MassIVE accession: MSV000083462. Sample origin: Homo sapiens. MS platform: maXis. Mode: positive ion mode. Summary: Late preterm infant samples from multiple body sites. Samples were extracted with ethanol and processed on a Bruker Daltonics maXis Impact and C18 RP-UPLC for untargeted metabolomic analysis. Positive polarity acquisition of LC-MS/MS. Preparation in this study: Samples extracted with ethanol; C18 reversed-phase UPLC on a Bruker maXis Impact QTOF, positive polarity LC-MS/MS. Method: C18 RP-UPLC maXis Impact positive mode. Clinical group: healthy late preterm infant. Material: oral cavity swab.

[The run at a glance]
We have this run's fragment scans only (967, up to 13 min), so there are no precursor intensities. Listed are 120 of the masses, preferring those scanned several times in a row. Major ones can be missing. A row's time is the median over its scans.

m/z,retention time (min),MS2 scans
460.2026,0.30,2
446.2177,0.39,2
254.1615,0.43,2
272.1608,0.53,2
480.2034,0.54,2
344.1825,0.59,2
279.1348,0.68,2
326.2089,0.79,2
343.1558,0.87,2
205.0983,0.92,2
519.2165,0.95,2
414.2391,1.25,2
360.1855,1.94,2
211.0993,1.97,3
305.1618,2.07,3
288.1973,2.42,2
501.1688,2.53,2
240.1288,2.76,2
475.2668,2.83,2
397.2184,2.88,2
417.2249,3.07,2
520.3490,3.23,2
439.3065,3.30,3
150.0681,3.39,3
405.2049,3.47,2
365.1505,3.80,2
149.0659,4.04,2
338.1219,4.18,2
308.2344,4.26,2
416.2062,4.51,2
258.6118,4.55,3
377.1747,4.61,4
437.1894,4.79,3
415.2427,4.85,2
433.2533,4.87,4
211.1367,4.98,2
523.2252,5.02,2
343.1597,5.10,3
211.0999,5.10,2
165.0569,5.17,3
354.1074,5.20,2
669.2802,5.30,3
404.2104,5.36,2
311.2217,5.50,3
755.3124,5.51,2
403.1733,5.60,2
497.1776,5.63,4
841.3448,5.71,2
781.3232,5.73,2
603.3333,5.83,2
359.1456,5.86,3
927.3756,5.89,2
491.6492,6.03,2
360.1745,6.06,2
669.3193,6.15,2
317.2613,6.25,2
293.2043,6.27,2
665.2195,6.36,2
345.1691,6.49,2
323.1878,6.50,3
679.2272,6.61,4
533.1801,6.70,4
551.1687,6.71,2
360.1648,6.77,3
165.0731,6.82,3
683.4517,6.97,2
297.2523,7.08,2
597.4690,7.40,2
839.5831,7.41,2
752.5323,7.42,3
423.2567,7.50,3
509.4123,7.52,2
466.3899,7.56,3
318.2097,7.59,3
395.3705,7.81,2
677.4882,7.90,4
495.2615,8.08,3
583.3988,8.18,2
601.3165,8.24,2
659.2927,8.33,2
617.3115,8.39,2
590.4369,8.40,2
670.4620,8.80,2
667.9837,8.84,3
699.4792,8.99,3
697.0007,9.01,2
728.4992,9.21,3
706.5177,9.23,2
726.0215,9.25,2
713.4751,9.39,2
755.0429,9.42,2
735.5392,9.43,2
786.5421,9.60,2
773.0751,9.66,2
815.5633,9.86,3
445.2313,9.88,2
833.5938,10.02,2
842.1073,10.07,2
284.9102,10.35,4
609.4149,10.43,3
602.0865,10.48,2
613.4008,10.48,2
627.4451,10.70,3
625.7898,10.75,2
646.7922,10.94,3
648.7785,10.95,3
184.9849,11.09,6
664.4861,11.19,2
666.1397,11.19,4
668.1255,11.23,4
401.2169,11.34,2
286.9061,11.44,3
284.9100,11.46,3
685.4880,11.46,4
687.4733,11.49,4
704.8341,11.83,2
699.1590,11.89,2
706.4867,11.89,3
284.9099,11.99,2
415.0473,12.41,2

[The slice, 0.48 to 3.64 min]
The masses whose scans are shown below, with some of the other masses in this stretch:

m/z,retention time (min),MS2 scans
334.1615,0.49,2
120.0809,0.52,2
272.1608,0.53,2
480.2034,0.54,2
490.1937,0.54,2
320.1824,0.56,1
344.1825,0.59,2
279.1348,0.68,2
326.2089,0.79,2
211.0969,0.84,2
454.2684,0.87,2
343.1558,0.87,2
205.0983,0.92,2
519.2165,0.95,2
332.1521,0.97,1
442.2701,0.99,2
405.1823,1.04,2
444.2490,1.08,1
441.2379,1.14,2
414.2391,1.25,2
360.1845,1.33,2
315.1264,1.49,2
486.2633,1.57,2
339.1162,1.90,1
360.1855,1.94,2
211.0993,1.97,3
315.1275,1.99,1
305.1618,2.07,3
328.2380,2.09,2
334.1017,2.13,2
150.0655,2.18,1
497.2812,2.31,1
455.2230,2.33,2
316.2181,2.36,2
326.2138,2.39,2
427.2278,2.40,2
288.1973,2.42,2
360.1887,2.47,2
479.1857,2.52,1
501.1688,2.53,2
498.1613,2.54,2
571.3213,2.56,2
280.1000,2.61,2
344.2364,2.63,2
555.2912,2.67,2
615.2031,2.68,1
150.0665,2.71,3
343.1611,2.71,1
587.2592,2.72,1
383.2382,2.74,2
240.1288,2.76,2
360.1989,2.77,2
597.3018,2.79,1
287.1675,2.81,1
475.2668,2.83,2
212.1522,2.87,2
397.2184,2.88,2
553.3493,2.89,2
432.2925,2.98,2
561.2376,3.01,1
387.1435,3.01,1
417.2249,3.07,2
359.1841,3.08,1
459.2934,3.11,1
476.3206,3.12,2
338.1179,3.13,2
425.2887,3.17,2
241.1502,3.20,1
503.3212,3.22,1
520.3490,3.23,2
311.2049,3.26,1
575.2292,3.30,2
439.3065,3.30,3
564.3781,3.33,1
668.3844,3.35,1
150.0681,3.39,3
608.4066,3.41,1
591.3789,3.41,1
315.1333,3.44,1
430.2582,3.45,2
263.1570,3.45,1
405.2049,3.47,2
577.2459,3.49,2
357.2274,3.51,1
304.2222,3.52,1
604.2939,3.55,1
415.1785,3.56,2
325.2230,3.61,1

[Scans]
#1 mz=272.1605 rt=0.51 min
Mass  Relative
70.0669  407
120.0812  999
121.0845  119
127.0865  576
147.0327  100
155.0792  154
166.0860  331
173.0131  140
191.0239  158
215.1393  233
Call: C12H22N3O4+; most likely C12H21N3O4 as [M+H]+. No structure assigned. Class: Polypeptides.
Chance of each structure for C12H21N3O4 [M+H]+: Gly-Pro-Val, CC(C)C(NC(=O)C1CCCN1C(=O)CN)C(=O)O, p=50%; not listed, p=50%
Annotated peaks: 70.0669: C4H8N+; 120.0812: C8H10N+ loss of C4H12N2O4; 127.0865: C6H11N2O+ loss of C6H11NO3; 166.0860: C9H12NO2+ loss of C3H10N2O2; 215.1393: C10H19N2O3+ loss of C2H3NO

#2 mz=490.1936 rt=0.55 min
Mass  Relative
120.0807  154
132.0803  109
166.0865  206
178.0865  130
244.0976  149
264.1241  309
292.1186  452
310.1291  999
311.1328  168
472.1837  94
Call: C21H32NO12+; most likely C21H31NO12 as [M+H]+. No structure assigned. Class: Carboxylic acids and derivatives.
Chance of each structure for C21H31NO12 [M+H]+: O=C(O)C(Cc1ccccc1)NCC1(O)OCC(O)C(OC2OC(CO)C(O)C(O)C2O)C1O, p=24%; O=C(O)C(Cc1ccccc1)NCC1(O)OC(CO)C(OC2OC(CO)C(O)C(O)C2O)C1O (in silico), p=6%; not listed, p=70%
Annotated peaks: 120.0807: C8H10N+; 132.0803: C9H10N+; 166.0865: C9H12NO2+; 178.0865: C10H12NO2+; 244.0976: C14H14NO3+; 264.1241: C14H18NO4+; 292.1186: C15H18NO5+ loss of C6H14O7; 310.1291: C15H20NO6+ loss of C6H12O6; 472.1837: C21H30NO11+ loss of H2O

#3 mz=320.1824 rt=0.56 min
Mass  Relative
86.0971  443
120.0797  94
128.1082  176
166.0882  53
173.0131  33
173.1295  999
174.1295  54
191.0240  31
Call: C13H26N3O6+; most likely C13H25N3O6 as [M+H]+. No structure assigned.
Chance of each structure for C13H25N3O6 [M+H]+: Ser-Ile-Thr, CCC(C)C(NC(=O)C(N)CO)C(=O)NC(C(=O)O)C(C)O, p=26%; Ser-Leu-Thr, CC(C)CC(NC(=O)C(N)CO)C(=O)NC(C(=O)O)C(C)O, p=11%; not listed, p=63%
Annotated peaks: 86.0971: C5H12N+; 120.0797: C8H10N+; 128.1082: C7H14NO+ loss of C6H12N2O5; 166.0882: C9H12NO2+; 173.1295: C8H17N2O2+ loss of C5H9NO4; 174.1295: C12H16N+

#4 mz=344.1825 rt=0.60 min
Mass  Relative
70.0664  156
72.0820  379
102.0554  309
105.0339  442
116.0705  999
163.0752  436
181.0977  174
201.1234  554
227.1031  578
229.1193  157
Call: [M+H]+ of C15H25N3O6; a weak lead is Glu-Val-Pro, CC(C)C(NC(=O)C(N)CCC(=O)O)C(=O)N1CCCC1C(=O)O or something close to it. Class: Carboxylic acids and derivatives.
Annotated peaks: 70.0664: C4H8N+; 72.0820: C4H10N+; 102.0554: C4H8NO2+; 105.0339: C7H5O+; 116.0705: C5H10NO2+; 163.0752: C10H11O2+ loss of C5H15N3O4; 181.0977: C9H13N2O2+ loss of C6H13NO4; 201.1234: C9H17N2O3+ loss of C6H9NO3; 227.1031: C10H15N2O4+ loss of C5H11NO2; 229.1193: C10H17N2O4+ loss of C5H9NO2

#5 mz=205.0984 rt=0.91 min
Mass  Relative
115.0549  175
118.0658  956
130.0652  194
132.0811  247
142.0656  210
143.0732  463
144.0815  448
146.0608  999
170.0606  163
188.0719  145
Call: Tryptophan, C11H12N2O2, [M+H]+, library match (level 2). SMILES NC(Cc1c[nH]c2ccccc12)C(=O)O. (Indoles and derivatives).
Annotated peaks: 115.0549: C9H7+ loss of C2H6N2O2; 118.0658: C8H8N+ loss of C3H5NO2; 130.0652: C9H8N+ indolylmethyl (quinolinium); 132.0811: C9H10N+ loss of C2H3NO2; 142.0656: C10H8N+ loss of CH5NO2; 144.0815: C10H10N+ loss of CH3NO2; 146.0608: C9H8NO+ loss of C2H5NO; 170.0606: C11H8NO+ loss of H2O + NH3; 188.0719: C11H10NO2+ loss of NH3

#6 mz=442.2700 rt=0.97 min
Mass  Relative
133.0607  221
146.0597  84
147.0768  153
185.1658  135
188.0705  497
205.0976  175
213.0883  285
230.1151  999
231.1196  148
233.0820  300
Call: C20H36N5O6+; most likely C20H35N5O6 as [M+H]+. No structure assigned.
Annotated peaks: 133.0607: C4H9N2O3+; 146.0597: C9H8NO+; 147.0768: C5H11N2O3+; 185.1658: C10H21N2O+; 188.0705: C11H10NO2+; 205.0976: C11H13N2O2+; 213.0883: C9H13N2O4+; 230.1151: C9H16N3O4+

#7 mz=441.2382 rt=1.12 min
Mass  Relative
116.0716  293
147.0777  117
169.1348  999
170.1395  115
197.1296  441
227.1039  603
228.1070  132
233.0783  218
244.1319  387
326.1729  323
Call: C20H33N4O7+; most likely C20H32N4O7 as [M+H]+. No structure assigned.
Chance of each structure for C20H32N4O7 [M+H]+: CC(C)C(NC(=O)C1CCCN1)C(=O)NC(CCC(=O)O)C(=O)N1CCCC1C(=O)O (in silico), p=14%; not listed, p=86%
Annotated peaks: 116.0716: C5H10NO2+; 147.0777: C5H11N2O3+; 169.1348: C9H17N2O+; 197.1296: C10H17N2O2+; 227.1039: C10H15N2O4+; 233.0783: C8H13N2O6+; 326.1729: C15H24N3O5+ loss of C5H9NO2

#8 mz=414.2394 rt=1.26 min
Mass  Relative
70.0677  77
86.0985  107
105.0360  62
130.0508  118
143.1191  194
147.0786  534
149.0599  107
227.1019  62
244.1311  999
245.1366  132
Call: C18H32N5O6+; most likely C18H31N5O6 as [M+H]+. No structure assigned. Class: Polypeptides.
Chance of each structure for C18H31N5O6 [M+H]+: CCC(C)C(NC(=O)CN)C(=O)N1CCCC1C(=O)NC(CCC(N)=O)C(=O)O (in silico), p=11%; CC(C)CC(NC(=O)CN)C(=O)N1CCCC1C(=O)NC(CCC(N)=O)C(=O)O (in silico), p=5%; not listed, p=84%
Annotated peaks: 86.0985: C5H12N+; 130.0508: C5H8NO3+; 143.1191: C7H15N2O+; 149.0599: C9H9O2+; 227.1019: C10H15N2O4+ loss of C8H17N3O2

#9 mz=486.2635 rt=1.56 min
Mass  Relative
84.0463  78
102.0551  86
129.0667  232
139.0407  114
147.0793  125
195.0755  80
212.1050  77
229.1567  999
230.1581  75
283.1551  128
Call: C21H36N5O8+; most likely C21H35N5O8 as [M+H]+. No structure assigned.
Chance of each structure for C21H35N5O8 [M+H]+: CCC(C)C(NC(=O)C1CCCN1C(=O)C(CCC(N)=O)NC(=O)C(N)CCC(=O)O)C(=O)O (in silico), p=5%; CC(C)CC(NC(=O)C1CCCN1C(=O)C(CCC(N)=O)NC(=O)C(N)CCC(=O)O)C(=O)O (in silico), p=5%; not listed, p=90%
Annotated peaks: 84.0463: C4H6NO+; 102.0551: C4H8NO2+; 129.0667: C5H9N2O2+; 139.0407: C7H7O3+; 283.1551: C15H23O5+

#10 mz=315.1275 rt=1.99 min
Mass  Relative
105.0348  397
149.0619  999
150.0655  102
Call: Ion formula probably C18H19O5+. Some main peaks are unassigned, so the spectrum may be mixed.

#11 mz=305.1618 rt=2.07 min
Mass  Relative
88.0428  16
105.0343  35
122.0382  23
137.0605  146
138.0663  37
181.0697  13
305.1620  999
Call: Formula candidates: C14H25O7+ 0.24.

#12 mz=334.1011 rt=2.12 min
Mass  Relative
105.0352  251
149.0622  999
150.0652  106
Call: Formula candidates: C16H17FN3O2S+ 0.15.

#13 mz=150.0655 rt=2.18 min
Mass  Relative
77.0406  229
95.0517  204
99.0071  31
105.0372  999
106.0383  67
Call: Ion formula probably C7H8N3O+. A better scan would help confirm this. Some main peaks are unassigned, so the spectrum may be mixed.

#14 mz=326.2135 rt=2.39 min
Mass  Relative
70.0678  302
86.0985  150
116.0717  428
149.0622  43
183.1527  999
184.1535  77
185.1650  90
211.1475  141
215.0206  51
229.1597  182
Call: Low-mass fragments fit 116.0717 C5H10NO2+, 86.0985 C5H12N+. Commonly read as 86.0985 (leucine or isoleucine immonium), though other structures fit.

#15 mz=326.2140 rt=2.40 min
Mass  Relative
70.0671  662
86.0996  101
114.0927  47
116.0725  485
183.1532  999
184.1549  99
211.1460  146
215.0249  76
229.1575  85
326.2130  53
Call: Low-mass fragments fit 116.0725 C5H10NO2+, 70.0671 C4H8N+. Commonly read as 70.0671 (proline immonium), though other structures fit.

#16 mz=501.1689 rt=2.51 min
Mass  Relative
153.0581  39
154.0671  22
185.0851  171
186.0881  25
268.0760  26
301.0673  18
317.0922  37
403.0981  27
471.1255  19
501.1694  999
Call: Formula candidates: C25H29N2O7S+ 0.15.

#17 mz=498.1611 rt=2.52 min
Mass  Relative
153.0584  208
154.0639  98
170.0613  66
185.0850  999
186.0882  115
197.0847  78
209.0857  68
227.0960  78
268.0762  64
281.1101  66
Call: Formula candidates: C22H28NO12+ 0.34.

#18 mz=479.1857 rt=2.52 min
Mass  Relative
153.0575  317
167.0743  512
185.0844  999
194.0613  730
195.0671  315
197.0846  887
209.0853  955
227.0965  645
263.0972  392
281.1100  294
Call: Formula candidates: C19H31N2O12+ 0.09.

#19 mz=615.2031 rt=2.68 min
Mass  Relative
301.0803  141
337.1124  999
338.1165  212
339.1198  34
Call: Formula candidates: C26H35N2O15+ 0.09.

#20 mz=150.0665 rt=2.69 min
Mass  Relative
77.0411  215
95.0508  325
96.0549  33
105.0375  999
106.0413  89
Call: C7H8N3O+; most likely C7H7N3O as [M+H]+. No structure assigned. Some main peaks are unassigned, so the spectrum may be mixed.

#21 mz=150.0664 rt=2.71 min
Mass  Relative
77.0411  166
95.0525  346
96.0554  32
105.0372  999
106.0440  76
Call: C7H8N3O+; most likely C7H7N3O as [M+H]+. No structure assigned. Some main peaks are unassigned, so the spectrum may be mixed.

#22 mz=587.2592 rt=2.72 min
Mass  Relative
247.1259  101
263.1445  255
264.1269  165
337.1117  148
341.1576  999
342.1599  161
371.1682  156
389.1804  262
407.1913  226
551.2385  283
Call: Precursor loses 2 H2O to 551.2385, C6H12O6 to 407.1913.

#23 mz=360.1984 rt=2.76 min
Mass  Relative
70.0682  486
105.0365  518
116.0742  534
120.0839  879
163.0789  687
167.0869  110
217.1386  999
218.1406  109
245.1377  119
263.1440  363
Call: Ion formula probably C17H30NO7+. A better scan would help confirm this. Some main peaks are unassigned, so the spectrum may be mixed.

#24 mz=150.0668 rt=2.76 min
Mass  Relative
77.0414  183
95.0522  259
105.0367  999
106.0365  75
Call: C7H8N3O+; most likely C7H7N3O as [M+H]+. No structure assigned. Some main peaks are unassigned, so the spectrum may be mixed.

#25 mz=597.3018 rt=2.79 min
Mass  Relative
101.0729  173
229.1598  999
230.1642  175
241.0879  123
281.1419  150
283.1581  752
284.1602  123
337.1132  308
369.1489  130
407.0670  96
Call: Low-mass fragments fit 101.0729 C4H9N2O+.

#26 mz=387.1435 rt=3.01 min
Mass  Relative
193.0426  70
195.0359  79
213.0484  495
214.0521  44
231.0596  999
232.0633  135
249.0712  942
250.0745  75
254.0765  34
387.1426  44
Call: Likely metal adduct ion.

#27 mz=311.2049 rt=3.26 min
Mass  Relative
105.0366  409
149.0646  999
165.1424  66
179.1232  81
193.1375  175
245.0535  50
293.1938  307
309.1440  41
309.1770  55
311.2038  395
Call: Ion formula probably C14H31O7+. This spectrum alone may not be enough to confirm it.

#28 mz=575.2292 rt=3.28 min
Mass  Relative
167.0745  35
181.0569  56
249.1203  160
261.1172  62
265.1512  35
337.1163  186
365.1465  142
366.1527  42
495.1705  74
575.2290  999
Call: Ion formula probably C31H36NaO9+. A better scan would help confirm this.

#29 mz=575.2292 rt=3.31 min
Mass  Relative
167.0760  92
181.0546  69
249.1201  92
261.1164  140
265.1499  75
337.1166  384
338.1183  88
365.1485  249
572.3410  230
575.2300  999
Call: Ion formula probably C31H36NaO9+. A better scan would help confirm this.

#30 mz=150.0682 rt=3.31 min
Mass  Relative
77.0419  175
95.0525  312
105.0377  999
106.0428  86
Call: Ion formula probably C7H8N3O+. A better scan would help confirm this. Some main peaks are unassigned, so the spectrum may be mixed.

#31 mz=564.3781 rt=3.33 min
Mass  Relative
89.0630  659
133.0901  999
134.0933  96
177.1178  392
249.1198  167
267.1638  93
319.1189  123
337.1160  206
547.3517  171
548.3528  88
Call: Ion formula probably C28H54NO10+. This spectrum alone may not be enough to confirm it.
Annotated peaks: 337.1160: C13H21O10+; 547.3517: C28H51O10+ loss of NH3

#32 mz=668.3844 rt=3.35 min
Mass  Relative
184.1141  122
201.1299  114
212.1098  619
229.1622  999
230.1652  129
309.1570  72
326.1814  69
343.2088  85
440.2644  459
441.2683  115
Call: Formula candidates: C35H58NO9S+ 0.16.

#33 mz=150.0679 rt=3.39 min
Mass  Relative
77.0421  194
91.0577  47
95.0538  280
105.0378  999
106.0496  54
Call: C7H8N3O+; most likely C7H7N3O as [M+H]+. No structure assigned. Some main peaks are unassigned, so the spectrum may be mixed.

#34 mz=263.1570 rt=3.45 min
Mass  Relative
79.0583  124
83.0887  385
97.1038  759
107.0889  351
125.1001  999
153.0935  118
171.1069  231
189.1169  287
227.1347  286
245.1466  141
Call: Precursor loses H2O to 245.1466, 2 H2O to 227.1347.

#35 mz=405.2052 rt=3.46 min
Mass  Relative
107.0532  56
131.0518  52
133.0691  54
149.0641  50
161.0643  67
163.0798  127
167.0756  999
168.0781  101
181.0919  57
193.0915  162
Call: Formula candidates: C18H33N2O6S+ 0.10.

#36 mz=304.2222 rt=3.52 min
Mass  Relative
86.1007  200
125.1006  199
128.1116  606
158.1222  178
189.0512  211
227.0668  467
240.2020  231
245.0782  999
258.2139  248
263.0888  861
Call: Unassigned.

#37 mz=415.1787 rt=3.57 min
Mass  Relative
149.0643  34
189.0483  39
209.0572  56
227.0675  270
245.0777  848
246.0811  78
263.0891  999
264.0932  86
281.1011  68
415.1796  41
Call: Formula candidates: C21H27N4O3S+ 0.08.

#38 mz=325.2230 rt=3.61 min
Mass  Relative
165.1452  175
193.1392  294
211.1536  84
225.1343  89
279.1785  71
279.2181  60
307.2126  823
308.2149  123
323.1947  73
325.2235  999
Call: Precursor loses H2O to 307.2126.

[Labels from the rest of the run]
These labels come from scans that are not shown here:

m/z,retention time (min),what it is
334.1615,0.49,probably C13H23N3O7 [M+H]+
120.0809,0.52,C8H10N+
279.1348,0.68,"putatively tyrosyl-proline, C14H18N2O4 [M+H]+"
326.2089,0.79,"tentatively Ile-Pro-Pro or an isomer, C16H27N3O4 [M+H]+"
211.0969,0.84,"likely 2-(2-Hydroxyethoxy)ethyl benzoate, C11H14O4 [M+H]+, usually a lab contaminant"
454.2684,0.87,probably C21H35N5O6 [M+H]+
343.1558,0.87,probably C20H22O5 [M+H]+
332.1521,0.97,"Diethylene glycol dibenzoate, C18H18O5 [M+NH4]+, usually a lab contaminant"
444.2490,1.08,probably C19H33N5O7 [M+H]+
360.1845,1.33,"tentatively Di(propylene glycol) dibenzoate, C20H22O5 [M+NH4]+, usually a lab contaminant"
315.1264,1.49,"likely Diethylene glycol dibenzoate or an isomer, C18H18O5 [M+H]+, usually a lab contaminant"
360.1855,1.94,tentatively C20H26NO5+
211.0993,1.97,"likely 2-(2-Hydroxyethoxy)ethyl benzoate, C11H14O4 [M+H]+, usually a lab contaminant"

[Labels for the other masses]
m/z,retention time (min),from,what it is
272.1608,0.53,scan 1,probably C12H21N3O4 [M+H]+
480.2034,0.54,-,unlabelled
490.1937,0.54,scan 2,probably C21H31NO12 [M+H]+
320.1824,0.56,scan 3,probably C13H25N3O6 [M+H]+
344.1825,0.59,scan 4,"tentatively Glu-Val-Pro or an isomer, C15H25N3O6 [M+H]+"
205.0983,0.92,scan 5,"putatively Tryptophan, C11H12N2O2 [M+H]+"
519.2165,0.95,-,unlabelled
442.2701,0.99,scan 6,probably C20H35N5O6 [M+H]+
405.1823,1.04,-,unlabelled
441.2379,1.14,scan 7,probably C20H32N4O7 [M+H]+
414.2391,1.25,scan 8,probably C18H31N5O6 [M+H]+
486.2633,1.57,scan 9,probably C21H35N5O8 [M+H]+
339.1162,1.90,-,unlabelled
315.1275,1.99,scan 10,tentatively C18H19O5+ (the spectrum may be mixed)
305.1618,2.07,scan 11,unlabelled
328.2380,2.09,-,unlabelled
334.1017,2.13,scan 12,unlabelled
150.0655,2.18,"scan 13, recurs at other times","tentatively C7H8N3O+ (the spectrum may be mixed) (perhaps background, or a peak's tail)"
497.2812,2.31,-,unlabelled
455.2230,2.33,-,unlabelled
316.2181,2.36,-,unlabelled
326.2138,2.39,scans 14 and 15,unlabelled
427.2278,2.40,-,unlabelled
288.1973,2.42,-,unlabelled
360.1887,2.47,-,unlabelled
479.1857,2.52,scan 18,unlabelled
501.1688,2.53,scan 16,unlabelled
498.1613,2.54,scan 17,unlabelled
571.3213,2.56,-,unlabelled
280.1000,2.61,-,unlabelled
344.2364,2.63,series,"likely a PEG-type polymer or detergent, one of a series with steps of C2H4O"
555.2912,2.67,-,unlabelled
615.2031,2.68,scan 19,unlabelled
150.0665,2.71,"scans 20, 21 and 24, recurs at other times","probably C7H7N3O [M+H]+ (the spectrum may be mixed) (perhaps background, or a peak's tail)"
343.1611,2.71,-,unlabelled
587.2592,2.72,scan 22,unlabelled
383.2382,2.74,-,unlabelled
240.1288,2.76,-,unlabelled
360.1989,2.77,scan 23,tentatively C17H30NO7+ (the spectrum may be mixed)
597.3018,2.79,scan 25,unlabelled
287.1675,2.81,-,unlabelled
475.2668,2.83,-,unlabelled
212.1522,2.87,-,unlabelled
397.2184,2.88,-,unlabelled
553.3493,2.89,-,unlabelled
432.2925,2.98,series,"likely a PEG-type polymer or detergent, one of a series with steps of C2H4O"
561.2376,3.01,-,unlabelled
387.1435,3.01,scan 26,probably a metal adduct ion
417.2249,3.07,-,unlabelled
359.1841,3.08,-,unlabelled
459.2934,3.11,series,"likely a PEG-type polymer or detergent, one of a series with steps of C2H4O"
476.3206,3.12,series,"likely a PEG-type polymer or detergent, one of a series with steps of C2H4O"
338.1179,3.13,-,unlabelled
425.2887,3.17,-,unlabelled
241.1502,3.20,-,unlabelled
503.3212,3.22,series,"likely a PEG-type polymer or detergent, one of a series with steps of C2H4O"
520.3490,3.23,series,"likely a PEG-type polymer or detergent, one of a series with steps of C2H4O"
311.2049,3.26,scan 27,tentatively C14H31O7+
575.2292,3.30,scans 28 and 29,tentatively C31H36NaO9+
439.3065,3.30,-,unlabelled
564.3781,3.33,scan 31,"tentatively C28H54NO10+, in a PEG-type series, so probably a contaminant"
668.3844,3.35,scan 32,unlabelled
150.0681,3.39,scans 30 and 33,probably C7H7N3O [M+H]+ (the spectrum may be mixed)
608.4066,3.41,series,"likely a PEG-type polymer or detergent, one of a series with steps of C2H4O"
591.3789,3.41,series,"likely a PEG-type polymer or detergent, one of a series with steps of C2H4O"
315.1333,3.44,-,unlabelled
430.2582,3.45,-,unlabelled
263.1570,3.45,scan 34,unlabelled
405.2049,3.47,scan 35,unlabelled
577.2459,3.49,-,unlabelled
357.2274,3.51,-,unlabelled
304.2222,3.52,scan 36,unlabelled
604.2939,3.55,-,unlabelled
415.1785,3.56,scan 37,unlabelled
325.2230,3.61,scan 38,unlabelled